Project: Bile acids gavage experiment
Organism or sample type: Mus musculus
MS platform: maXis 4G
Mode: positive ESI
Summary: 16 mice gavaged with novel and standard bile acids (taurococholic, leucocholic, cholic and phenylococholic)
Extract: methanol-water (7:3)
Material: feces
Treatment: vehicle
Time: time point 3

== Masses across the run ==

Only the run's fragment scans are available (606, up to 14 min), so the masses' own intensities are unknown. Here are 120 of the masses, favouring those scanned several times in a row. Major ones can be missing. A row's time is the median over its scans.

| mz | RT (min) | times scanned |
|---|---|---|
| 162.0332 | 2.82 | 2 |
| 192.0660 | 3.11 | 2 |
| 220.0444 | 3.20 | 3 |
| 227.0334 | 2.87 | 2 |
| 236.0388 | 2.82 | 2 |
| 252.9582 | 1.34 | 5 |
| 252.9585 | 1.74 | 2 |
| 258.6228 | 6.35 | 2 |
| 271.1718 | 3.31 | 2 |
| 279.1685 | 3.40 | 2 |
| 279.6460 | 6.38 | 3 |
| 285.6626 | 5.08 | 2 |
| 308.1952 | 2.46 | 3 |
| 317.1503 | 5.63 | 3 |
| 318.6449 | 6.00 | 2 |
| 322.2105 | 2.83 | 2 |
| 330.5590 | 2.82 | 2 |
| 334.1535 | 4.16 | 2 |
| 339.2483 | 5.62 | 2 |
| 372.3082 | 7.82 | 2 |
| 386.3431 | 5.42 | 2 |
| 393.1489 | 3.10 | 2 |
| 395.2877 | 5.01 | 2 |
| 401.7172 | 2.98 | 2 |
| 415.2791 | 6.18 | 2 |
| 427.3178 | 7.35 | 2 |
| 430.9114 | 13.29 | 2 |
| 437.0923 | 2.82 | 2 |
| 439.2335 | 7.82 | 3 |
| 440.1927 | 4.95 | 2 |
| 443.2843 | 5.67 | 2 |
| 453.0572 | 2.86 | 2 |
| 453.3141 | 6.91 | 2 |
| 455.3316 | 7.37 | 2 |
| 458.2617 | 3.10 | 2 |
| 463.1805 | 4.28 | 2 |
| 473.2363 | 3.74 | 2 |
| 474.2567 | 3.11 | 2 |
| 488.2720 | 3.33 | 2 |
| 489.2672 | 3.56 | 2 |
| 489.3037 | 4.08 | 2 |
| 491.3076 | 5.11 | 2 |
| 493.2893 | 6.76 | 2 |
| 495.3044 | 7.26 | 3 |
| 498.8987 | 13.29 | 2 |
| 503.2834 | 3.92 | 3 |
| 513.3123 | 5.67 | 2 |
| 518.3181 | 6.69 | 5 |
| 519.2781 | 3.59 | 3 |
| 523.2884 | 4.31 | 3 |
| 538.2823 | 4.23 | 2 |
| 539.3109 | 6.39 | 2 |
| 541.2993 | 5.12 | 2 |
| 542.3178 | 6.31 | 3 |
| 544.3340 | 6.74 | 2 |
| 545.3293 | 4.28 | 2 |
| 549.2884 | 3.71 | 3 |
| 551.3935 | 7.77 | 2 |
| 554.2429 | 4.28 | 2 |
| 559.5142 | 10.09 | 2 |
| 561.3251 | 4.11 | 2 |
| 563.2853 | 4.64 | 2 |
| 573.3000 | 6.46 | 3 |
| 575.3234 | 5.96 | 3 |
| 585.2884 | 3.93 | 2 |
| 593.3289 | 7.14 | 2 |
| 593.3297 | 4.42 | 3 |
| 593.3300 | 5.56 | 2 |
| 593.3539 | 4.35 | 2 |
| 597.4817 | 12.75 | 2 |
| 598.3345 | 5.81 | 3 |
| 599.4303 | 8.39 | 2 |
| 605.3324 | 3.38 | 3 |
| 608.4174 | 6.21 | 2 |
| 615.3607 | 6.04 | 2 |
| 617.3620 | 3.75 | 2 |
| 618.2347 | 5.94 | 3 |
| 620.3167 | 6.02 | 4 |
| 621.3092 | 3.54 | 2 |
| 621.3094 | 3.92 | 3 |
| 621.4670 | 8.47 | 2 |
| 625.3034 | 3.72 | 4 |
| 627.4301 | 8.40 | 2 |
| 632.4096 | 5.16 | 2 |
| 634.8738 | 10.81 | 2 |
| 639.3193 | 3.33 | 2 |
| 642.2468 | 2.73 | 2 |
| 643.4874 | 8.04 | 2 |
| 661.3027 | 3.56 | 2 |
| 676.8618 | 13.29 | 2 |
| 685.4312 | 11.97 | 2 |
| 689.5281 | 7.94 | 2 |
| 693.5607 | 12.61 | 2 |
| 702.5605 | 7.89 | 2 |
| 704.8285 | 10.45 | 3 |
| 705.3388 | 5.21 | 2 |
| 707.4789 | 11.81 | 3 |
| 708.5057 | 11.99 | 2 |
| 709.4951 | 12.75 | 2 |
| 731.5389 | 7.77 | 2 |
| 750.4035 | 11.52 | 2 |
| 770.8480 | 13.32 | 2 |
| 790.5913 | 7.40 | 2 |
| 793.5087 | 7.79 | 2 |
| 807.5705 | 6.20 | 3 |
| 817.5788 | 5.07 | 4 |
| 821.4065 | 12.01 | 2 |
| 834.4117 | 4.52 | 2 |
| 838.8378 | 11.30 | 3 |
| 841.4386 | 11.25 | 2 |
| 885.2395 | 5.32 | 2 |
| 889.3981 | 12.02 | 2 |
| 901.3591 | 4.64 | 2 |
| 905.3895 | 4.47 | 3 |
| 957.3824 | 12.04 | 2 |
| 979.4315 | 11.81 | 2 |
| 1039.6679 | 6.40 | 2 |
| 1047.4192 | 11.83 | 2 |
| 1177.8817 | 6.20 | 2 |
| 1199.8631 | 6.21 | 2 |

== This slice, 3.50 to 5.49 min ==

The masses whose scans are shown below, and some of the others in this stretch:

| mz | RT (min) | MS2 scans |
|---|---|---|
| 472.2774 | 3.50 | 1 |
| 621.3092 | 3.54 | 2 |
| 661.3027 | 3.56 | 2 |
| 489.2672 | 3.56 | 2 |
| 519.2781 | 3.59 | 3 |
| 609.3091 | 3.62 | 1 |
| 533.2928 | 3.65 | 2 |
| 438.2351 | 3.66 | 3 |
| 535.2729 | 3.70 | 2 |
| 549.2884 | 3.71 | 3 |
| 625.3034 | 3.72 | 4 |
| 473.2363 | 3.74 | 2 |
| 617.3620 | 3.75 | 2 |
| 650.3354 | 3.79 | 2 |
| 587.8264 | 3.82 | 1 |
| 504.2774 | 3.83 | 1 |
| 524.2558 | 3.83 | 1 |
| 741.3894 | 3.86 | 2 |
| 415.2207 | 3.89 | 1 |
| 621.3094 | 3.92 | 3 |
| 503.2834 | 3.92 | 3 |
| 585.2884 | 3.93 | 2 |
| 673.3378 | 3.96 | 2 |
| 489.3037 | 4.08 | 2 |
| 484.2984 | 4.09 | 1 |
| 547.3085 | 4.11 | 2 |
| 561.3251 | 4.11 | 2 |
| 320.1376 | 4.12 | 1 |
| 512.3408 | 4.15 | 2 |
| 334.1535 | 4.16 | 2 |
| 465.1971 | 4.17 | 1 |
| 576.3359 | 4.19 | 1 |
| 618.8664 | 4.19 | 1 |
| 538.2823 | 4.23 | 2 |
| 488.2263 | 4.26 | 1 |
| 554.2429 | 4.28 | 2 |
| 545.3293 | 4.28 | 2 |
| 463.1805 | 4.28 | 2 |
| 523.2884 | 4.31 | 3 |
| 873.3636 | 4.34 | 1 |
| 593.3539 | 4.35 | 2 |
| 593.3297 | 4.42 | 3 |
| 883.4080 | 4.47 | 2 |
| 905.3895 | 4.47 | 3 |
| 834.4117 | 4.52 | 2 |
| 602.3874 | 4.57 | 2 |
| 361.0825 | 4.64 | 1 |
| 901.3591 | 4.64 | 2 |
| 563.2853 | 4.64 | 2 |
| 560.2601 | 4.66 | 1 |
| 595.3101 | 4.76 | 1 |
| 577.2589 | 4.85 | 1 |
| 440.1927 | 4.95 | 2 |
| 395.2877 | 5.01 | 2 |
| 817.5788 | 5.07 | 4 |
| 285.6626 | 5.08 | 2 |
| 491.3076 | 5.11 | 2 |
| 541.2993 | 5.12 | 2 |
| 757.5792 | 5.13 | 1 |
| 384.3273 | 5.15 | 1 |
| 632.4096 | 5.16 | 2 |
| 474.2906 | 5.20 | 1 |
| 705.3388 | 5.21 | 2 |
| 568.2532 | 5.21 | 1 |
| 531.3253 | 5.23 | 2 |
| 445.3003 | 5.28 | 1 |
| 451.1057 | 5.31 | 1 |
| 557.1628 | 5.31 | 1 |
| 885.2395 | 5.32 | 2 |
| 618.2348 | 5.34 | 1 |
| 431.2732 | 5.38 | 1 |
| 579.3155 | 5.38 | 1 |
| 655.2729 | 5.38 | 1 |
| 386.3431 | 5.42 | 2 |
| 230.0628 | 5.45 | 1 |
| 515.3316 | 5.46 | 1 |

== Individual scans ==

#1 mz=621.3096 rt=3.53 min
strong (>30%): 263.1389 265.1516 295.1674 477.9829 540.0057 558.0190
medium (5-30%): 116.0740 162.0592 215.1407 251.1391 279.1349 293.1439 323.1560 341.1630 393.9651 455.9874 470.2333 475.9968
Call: Best ion formula, uncertain: C30H45N4O10+. Another ion of the same compound would help confirm this.

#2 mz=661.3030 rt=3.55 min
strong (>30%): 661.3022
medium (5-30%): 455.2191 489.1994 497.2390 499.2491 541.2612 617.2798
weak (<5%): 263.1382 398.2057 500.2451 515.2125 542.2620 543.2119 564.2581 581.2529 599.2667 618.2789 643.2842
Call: Ion C30H46N4NaO11+, likely [M+Na]+ of C30H46N4O11; structure open. Another ion of the same compound would help confirm this.

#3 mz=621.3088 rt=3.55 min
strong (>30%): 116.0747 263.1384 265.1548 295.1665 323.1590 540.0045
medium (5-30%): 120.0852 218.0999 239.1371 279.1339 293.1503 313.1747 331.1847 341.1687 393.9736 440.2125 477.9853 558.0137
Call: Best ion formula, uncertain: C30H45N4O10+. Another ion of the same compound would help confirm this.

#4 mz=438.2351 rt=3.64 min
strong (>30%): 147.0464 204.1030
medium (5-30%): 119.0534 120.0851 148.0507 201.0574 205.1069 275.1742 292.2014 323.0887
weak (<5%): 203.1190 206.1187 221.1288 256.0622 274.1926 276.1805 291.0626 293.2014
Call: Likely Dicoumaroyl Spermidine, O=C(C=Cc1ccc(O)cc1)NCCCCNCCCNC(=O)C=Cc1ccc(O)cc1 (C25H31N3O4, [M+H]+).
Candidates for C25H31N3O4 [M+H]+, with the chance of each: Dicoumaroyl Spermidine, O=C(C=Cc1ccc(O)cc1)NCCCCNCCCNC(=O)C=Cc1ccc(O)cc1, p=0.77; O=C1CC(c2ccc(O)cc2)NCCCN(C(=O)C=Cc2ccc(O)cc2)CCCCN1, p=0.07; none of these, p=0.16

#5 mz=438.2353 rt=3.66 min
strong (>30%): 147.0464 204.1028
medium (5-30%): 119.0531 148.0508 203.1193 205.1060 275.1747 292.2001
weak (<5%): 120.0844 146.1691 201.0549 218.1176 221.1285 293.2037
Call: Likely Dicoumaroyl Spermidine, O=C(C=Cc1ccc(O)cc1)NCCCCNCCCNC(=O)C=Cc1ccc(O)cc1 (C25H31N3O4, [M+H]+). Some main peaks are unassigned, so the spectrum may be mixed.

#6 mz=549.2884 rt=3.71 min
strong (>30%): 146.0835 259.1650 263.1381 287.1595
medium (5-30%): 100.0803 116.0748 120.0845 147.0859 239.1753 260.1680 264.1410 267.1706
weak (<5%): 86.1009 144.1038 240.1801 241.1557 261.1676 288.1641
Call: Best ion formula, uncertain: C27H41N4O8+.

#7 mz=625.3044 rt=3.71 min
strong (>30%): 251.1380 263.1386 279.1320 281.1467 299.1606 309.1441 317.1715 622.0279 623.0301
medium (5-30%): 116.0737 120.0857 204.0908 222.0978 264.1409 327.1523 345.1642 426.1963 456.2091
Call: Ion C29H45N4O11+, likely [M+H]+ of C29H44N4O11; structure open.
Candidates for C29H44N4O11 [M+H]+, with the chance of each: CC(C)CC(NC(=O)C(CO)NCC(=O)C(O)C(O)C(O)CO)C(=O)NC(Cc1ccccc1)C(=O)N1CCCC1C(=O)O (in silico), p=0.08; CCC(C)C(NC(=O)C(CO)NCC(=O)C(O)C(O)C(O)CO)C(=O)NC(Cc1ccccc1)C(=O)N1CCCC1C(=O)O (in silico), p=0.06; none of these, p=0.86

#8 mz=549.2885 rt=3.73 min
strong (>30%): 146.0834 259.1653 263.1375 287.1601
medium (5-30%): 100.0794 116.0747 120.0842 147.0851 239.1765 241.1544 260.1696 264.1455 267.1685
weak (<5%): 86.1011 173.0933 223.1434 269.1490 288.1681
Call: Best ion formula, uncertain: C27H41N4O8+.

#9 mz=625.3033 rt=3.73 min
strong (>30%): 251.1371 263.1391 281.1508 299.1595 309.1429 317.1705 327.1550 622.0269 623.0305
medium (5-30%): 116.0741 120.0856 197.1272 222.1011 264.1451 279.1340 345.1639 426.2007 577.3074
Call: Ion C29H45N4O11+, likely [M+H]+ of C29H44N4O11; structure open.
Candidates for C29H44N4O11 [M+H]+, with the chance of each: CC(C)CC(NC(=O)C(CO)NCC(=O)C(O)C(O)C(O)CO)C(=O)NC(Cc1ccccc1)C(=O)N1CCCC1C(=O)O (in silico), p=0.08; CCC(C)C(NC(=O)C(CO)NCC(=O)C(O)C(O)C(O)CO)C(=O)NC(Cc1ccccc1)C(=O)N1CCCC1C(=O)O (in silico), p=0.06; none of these, p=0.86

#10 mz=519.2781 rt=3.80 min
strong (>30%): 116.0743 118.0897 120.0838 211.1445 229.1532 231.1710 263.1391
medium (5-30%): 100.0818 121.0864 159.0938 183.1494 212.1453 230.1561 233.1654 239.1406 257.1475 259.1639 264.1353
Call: Ion C26H39N4O7+, likely [M+H]+ of C26H38N4O7; structure open. A better scan would help confirm this.

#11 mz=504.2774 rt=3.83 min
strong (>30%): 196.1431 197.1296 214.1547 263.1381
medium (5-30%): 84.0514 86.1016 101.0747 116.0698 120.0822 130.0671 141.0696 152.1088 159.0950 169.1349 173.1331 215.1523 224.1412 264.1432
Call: Best ion formula, uncertain: C25H38N5O6+. A better scan would help confirm this.

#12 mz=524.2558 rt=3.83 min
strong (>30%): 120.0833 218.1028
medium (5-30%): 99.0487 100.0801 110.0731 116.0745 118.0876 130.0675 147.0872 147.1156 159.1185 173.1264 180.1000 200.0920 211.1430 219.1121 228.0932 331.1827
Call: By mass alone: 118.0876 C5H12NO2+.

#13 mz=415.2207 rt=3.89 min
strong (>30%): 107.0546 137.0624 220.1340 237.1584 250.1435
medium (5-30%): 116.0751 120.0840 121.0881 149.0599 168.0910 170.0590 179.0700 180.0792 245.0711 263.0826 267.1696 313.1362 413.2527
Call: Ion C23H31N2O5+, likely [M+H]+ of C23H30N2O5; structure open. Class: Phenols.
Candidates for C23H30N2O5 [M+H]+, with the chance of each: COc1cc(CCC(=O)NCCCCNC(=O)CCc2ccc(O)cc2)ccc1O (in silico), p=0.22; none of these, p=0.78

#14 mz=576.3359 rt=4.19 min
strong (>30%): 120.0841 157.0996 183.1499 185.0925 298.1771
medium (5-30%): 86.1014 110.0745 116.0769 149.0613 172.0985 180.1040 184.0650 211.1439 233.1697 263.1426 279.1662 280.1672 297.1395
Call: Best ion formula, uncertain: C29H46N5O7+.

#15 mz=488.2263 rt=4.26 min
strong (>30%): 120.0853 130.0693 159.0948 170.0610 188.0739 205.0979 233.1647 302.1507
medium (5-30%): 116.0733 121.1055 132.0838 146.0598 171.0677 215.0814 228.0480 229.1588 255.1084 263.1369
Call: [M+H]+ of C27H29N5O4; a weak lead is NC(Cc1c[nH]c2ccccc12)C(=O)N1CCCC1C(=O)NC(Cc1c[nH]c2ccccc12)C(=O)O or something close to it.

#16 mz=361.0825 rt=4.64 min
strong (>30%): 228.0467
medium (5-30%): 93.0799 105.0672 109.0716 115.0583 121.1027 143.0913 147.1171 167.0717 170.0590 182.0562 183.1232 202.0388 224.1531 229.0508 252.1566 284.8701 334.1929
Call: Ion C17H17N2O5S+, likely [M+H]+ of C17H16N2O5S; structure open. A better scan would help confirm this.

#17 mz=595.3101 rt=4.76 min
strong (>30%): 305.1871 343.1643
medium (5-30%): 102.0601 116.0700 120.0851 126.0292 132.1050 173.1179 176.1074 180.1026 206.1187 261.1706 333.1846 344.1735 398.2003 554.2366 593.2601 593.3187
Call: By mass alone: 116.0700 C5H10NO2+.

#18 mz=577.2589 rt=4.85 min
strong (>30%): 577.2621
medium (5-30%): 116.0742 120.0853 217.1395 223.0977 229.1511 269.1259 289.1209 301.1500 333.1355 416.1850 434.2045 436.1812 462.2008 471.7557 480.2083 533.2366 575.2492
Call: Ion C29H38N4NaO7+, likely [M+Na]+ of C29H38N4O7; structure open. Another ion of the same compound would help confirm this.

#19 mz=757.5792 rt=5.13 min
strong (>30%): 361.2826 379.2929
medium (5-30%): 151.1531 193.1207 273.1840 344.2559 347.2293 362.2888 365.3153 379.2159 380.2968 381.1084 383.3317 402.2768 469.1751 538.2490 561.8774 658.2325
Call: Possibly a dimer of the ion at 379.2929. Ranked ion formulas (unconfirmed): C42H82N2O7P+, score 0.11.

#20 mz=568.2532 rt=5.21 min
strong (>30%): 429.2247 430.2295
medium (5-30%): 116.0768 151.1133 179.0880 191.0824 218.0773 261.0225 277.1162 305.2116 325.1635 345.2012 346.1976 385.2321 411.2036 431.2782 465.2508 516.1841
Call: Ion C26H43NNaO9S+, likely [M+Na]+ of C26H43NO9S; structure open. Another ion of the same compound would help confirm this.

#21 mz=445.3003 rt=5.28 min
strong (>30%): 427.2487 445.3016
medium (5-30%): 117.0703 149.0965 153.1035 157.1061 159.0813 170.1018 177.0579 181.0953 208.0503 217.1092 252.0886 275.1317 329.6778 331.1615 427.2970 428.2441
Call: By mass alone: 153.1035 C8H13N2O+, 117.0703 C9H9+.

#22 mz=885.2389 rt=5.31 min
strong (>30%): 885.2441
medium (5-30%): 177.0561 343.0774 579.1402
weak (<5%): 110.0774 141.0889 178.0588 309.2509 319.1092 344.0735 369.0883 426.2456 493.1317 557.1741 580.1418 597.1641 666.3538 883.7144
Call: Likely COc1cc(C=CC(=O)OCC2OC(COC(C)=O)(OC3OC(COC(C)=O)C(OC(C)=O)C(O)C3OC(C)=O)C(OC(=O)C=Cc3ccc(O)c(OC)c3)C2O)ccc1O or a close isomer (C40H46O21, [M+Na]+). Class: Carboxylic acids and derivatives. A better scan would help confirm this.
Candidates for C40H46O21 [M+Na]+, with the chance of each: COc1cc(C=CC(=O)OCC2OC(COC(C)=O)(OC3OC(COC(C)=O)C(OC(C)=O)C(O)C3OC(C)=O)C(OC(=O)C=Cc3ccc(O)c(OC)c3)C2O)ccc1O, p=0.16; COc1cc(C=CC(=O)OCC2OC(COC(C)=O)(OC3OC(COC(C)=O)C(O)C(OC(C)=O)C3OC(C)=O)C(OC(=O)C=Cc3ccc(O)c(OC)c3)C2O)ccc1O, p=0.09; COc1cc(C=CC(=O)OCC2OC(COC(C)=O)(OC3OC(COC(C)=O)C(OC(C)=O)C(OC(C)=O)C3O)C(OC(=O)C=Cc3ccc(O)c(OC)c3)C2O)ccc1O, p=0.05; COc1cc(C=CC(=O)OCC2OC(CO)(OC3OC(COC(C)=O)C(OC(C)=O)C(O)C3OC(C)=O)C(OC(=O)C=Cc3ccc(OC(C)=O)c(OC)c3)C2O)ccc1O (in silico), p=0.04; none of these, p=0.66

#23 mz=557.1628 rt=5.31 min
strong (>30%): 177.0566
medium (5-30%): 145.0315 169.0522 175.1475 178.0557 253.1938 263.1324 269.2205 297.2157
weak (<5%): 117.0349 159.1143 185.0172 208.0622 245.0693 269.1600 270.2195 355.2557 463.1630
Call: Best ion formula, uncertain: C28H29O12+. A better scan would help confirm this. Some main peaks are unassigned, so the spectrum may be mixed.

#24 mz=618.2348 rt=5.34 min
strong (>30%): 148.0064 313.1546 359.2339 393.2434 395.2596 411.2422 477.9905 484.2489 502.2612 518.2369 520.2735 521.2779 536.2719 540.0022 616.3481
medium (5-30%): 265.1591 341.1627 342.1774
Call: Best ion formula, uncertain: C26H45NNaO10S2+. Class: Steroids and steroid derivatives.

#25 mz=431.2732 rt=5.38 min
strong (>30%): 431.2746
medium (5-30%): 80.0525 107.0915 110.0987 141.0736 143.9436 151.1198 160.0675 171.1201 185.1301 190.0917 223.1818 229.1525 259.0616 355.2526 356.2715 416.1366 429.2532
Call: Best ion formula, uncertain: C24H40NaO5+. A better scan would help confirm this.

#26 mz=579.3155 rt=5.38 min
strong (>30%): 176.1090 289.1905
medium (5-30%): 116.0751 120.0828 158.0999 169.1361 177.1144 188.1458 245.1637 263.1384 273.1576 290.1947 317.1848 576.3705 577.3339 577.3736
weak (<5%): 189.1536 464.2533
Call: Ion C32H43N4O6+, likely [M+H]+ of C32H42N4O6; structure open.

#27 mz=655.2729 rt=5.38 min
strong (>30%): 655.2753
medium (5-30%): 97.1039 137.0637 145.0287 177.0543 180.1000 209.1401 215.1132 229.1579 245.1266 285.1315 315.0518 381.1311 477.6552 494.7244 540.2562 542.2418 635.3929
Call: Best ion formula, uncertain: C36H39N4O8+. A better scan would help confirm this.

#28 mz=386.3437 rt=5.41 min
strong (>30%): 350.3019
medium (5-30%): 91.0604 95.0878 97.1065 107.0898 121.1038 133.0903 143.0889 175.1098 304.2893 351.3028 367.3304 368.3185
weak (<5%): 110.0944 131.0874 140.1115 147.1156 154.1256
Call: Best ion formula, uncertain: C22H45N2O3+. What was isolated is the M+1 isotope of that ion.

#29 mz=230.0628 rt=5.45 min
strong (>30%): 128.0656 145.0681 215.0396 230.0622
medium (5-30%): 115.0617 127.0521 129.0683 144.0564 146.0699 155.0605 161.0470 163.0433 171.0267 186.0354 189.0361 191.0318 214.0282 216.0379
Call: Best ion formula, uncertain: C13H12NOS+. This spectrum alone may not be enough to confirm it.

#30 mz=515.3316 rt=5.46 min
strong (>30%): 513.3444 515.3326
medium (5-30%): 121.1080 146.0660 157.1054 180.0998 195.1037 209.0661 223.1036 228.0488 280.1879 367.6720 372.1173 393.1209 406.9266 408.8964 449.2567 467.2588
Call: Unknown.

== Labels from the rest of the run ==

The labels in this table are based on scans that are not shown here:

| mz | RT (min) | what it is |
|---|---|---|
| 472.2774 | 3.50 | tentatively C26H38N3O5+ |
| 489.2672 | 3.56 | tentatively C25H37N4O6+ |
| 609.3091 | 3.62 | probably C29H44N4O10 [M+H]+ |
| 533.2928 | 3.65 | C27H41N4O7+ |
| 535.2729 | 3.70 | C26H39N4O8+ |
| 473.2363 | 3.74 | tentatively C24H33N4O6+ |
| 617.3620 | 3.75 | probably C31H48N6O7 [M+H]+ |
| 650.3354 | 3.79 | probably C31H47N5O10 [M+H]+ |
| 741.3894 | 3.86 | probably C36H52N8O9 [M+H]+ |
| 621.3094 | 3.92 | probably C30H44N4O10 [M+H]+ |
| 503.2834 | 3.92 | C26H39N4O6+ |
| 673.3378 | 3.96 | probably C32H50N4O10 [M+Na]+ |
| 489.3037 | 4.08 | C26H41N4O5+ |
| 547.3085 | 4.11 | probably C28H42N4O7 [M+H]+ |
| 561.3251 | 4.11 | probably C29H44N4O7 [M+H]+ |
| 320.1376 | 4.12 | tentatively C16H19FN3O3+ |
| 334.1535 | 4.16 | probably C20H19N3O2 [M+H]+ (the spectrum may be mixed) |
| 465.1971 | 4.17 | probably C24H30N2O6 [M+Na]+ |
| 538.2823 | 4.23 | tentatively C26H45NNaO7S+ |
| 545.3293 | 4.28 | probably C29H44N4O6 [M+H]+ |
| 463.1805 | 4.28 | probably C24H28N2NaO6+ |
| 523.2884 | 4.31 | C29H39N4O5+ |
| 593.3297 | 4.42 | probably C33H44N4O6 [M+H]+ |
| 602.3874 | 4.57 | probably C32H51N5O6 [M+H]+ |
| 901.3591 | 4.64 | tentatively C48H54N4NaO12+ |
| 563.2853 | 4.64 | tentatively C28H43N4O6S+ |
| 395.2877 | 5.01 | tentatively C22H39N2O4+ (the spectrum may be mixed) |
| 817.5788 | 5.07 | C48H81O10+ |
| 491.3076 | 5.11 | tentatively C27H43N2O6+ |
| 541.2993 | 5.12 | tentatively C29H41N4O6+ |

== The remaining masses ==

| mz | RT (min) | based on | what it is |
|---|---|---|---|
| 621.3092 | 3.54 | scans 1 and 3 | tentatively C30H45N4O10+ |
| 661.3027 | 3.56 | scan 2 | probably C30H46N4O11 [M+Na]+ |
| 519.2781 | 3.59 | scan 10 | probably C26H38N4O7 [M+H]+ |
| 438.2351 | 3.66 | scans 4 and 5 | likely Dicoumaroyl Spermidine, C25H31N3O4 [M+H]+ |
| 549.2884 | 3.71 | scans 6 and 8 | tentatively C27H41N4O8+ |
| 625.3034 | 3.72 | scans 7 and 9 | probably C29H44N4O11 [M+H]+ |
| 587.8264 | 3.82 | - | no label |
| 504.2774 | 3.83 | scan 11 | tentatively C25H38N5O6+ |
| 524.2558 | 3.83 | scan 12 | no label |
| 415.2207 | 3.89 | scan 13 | probably C23H30N2O5 [M+H]+ |
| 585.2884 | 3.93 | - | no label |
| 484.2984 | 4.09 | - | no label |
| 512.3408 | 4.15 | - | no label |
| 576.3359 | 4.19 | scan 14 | tentatively C29H46N5O7+ |
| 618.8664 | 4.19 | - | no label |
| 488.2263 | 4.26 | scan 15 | tentatively NC(Cc1c[nH]c2ccccc12)C(=O)N1CCCC1C(=O)NC(Cc1c[nH]c2ccccc12)C(=O)O or an isomer, C27H29N5O4 [M+H]+ |
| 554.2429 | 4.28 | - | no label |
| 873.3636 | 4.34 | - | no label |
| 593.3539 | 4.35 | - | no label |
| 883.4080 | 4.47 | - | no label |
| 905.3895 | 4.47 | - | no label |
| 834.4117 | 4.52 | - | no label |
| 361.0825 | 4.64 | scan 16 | probably C17H16N2O5S [M+H]+ |
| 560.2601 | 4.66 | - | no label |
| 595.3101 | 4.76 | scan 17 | no label |
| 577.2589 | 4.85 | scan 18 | probably C29H38N4O7 [M+Na]+ |
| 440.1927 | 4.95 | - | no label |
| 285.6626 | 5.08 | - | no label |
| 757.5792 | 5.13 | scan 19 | no label |
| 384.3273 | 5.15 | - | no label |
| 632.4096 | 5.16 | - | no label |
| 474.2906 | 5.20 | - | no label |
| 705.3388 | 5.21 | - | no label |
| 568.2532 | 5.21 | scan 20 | probably C26H43NO9S [M+Na]+ |
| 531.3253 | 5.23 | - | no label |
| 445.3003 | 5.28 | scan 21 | no label |
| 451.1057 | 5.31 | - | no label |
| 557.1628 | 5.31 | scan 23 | tentatively C28H29O12+ (the spectrum may be mixed) |
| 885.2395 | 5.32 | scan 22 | likely COc1cc(C=CC(=O)OCC2OC(COC(C)=O)(OC3OC(COC(C)=O)C(OC(C)=O)C(O)C3OC(C)=O)C(OC(=O)C=Cc3ccc(O)c(OC)c3)C2O)ccc1O or an isomer, C40H46O21 [M+Na]+ |
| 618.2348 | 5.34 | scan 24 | tentatively C26H45NNaO10S2+ |
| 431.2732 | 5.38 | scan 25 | tentatively C24H40NaO5+ |
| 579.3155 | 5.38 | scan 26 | probably C32H42N4O6 [M+H]+ |
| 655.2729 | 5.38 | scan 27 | tentatively C36H39N4O8+ |
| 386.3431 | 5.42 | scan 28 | perhaps an isotope peak of C22H45N2O3+ |
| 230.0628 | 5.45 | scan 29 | tentatively C13H12NOS+ |
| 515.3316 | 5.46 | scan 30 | no label |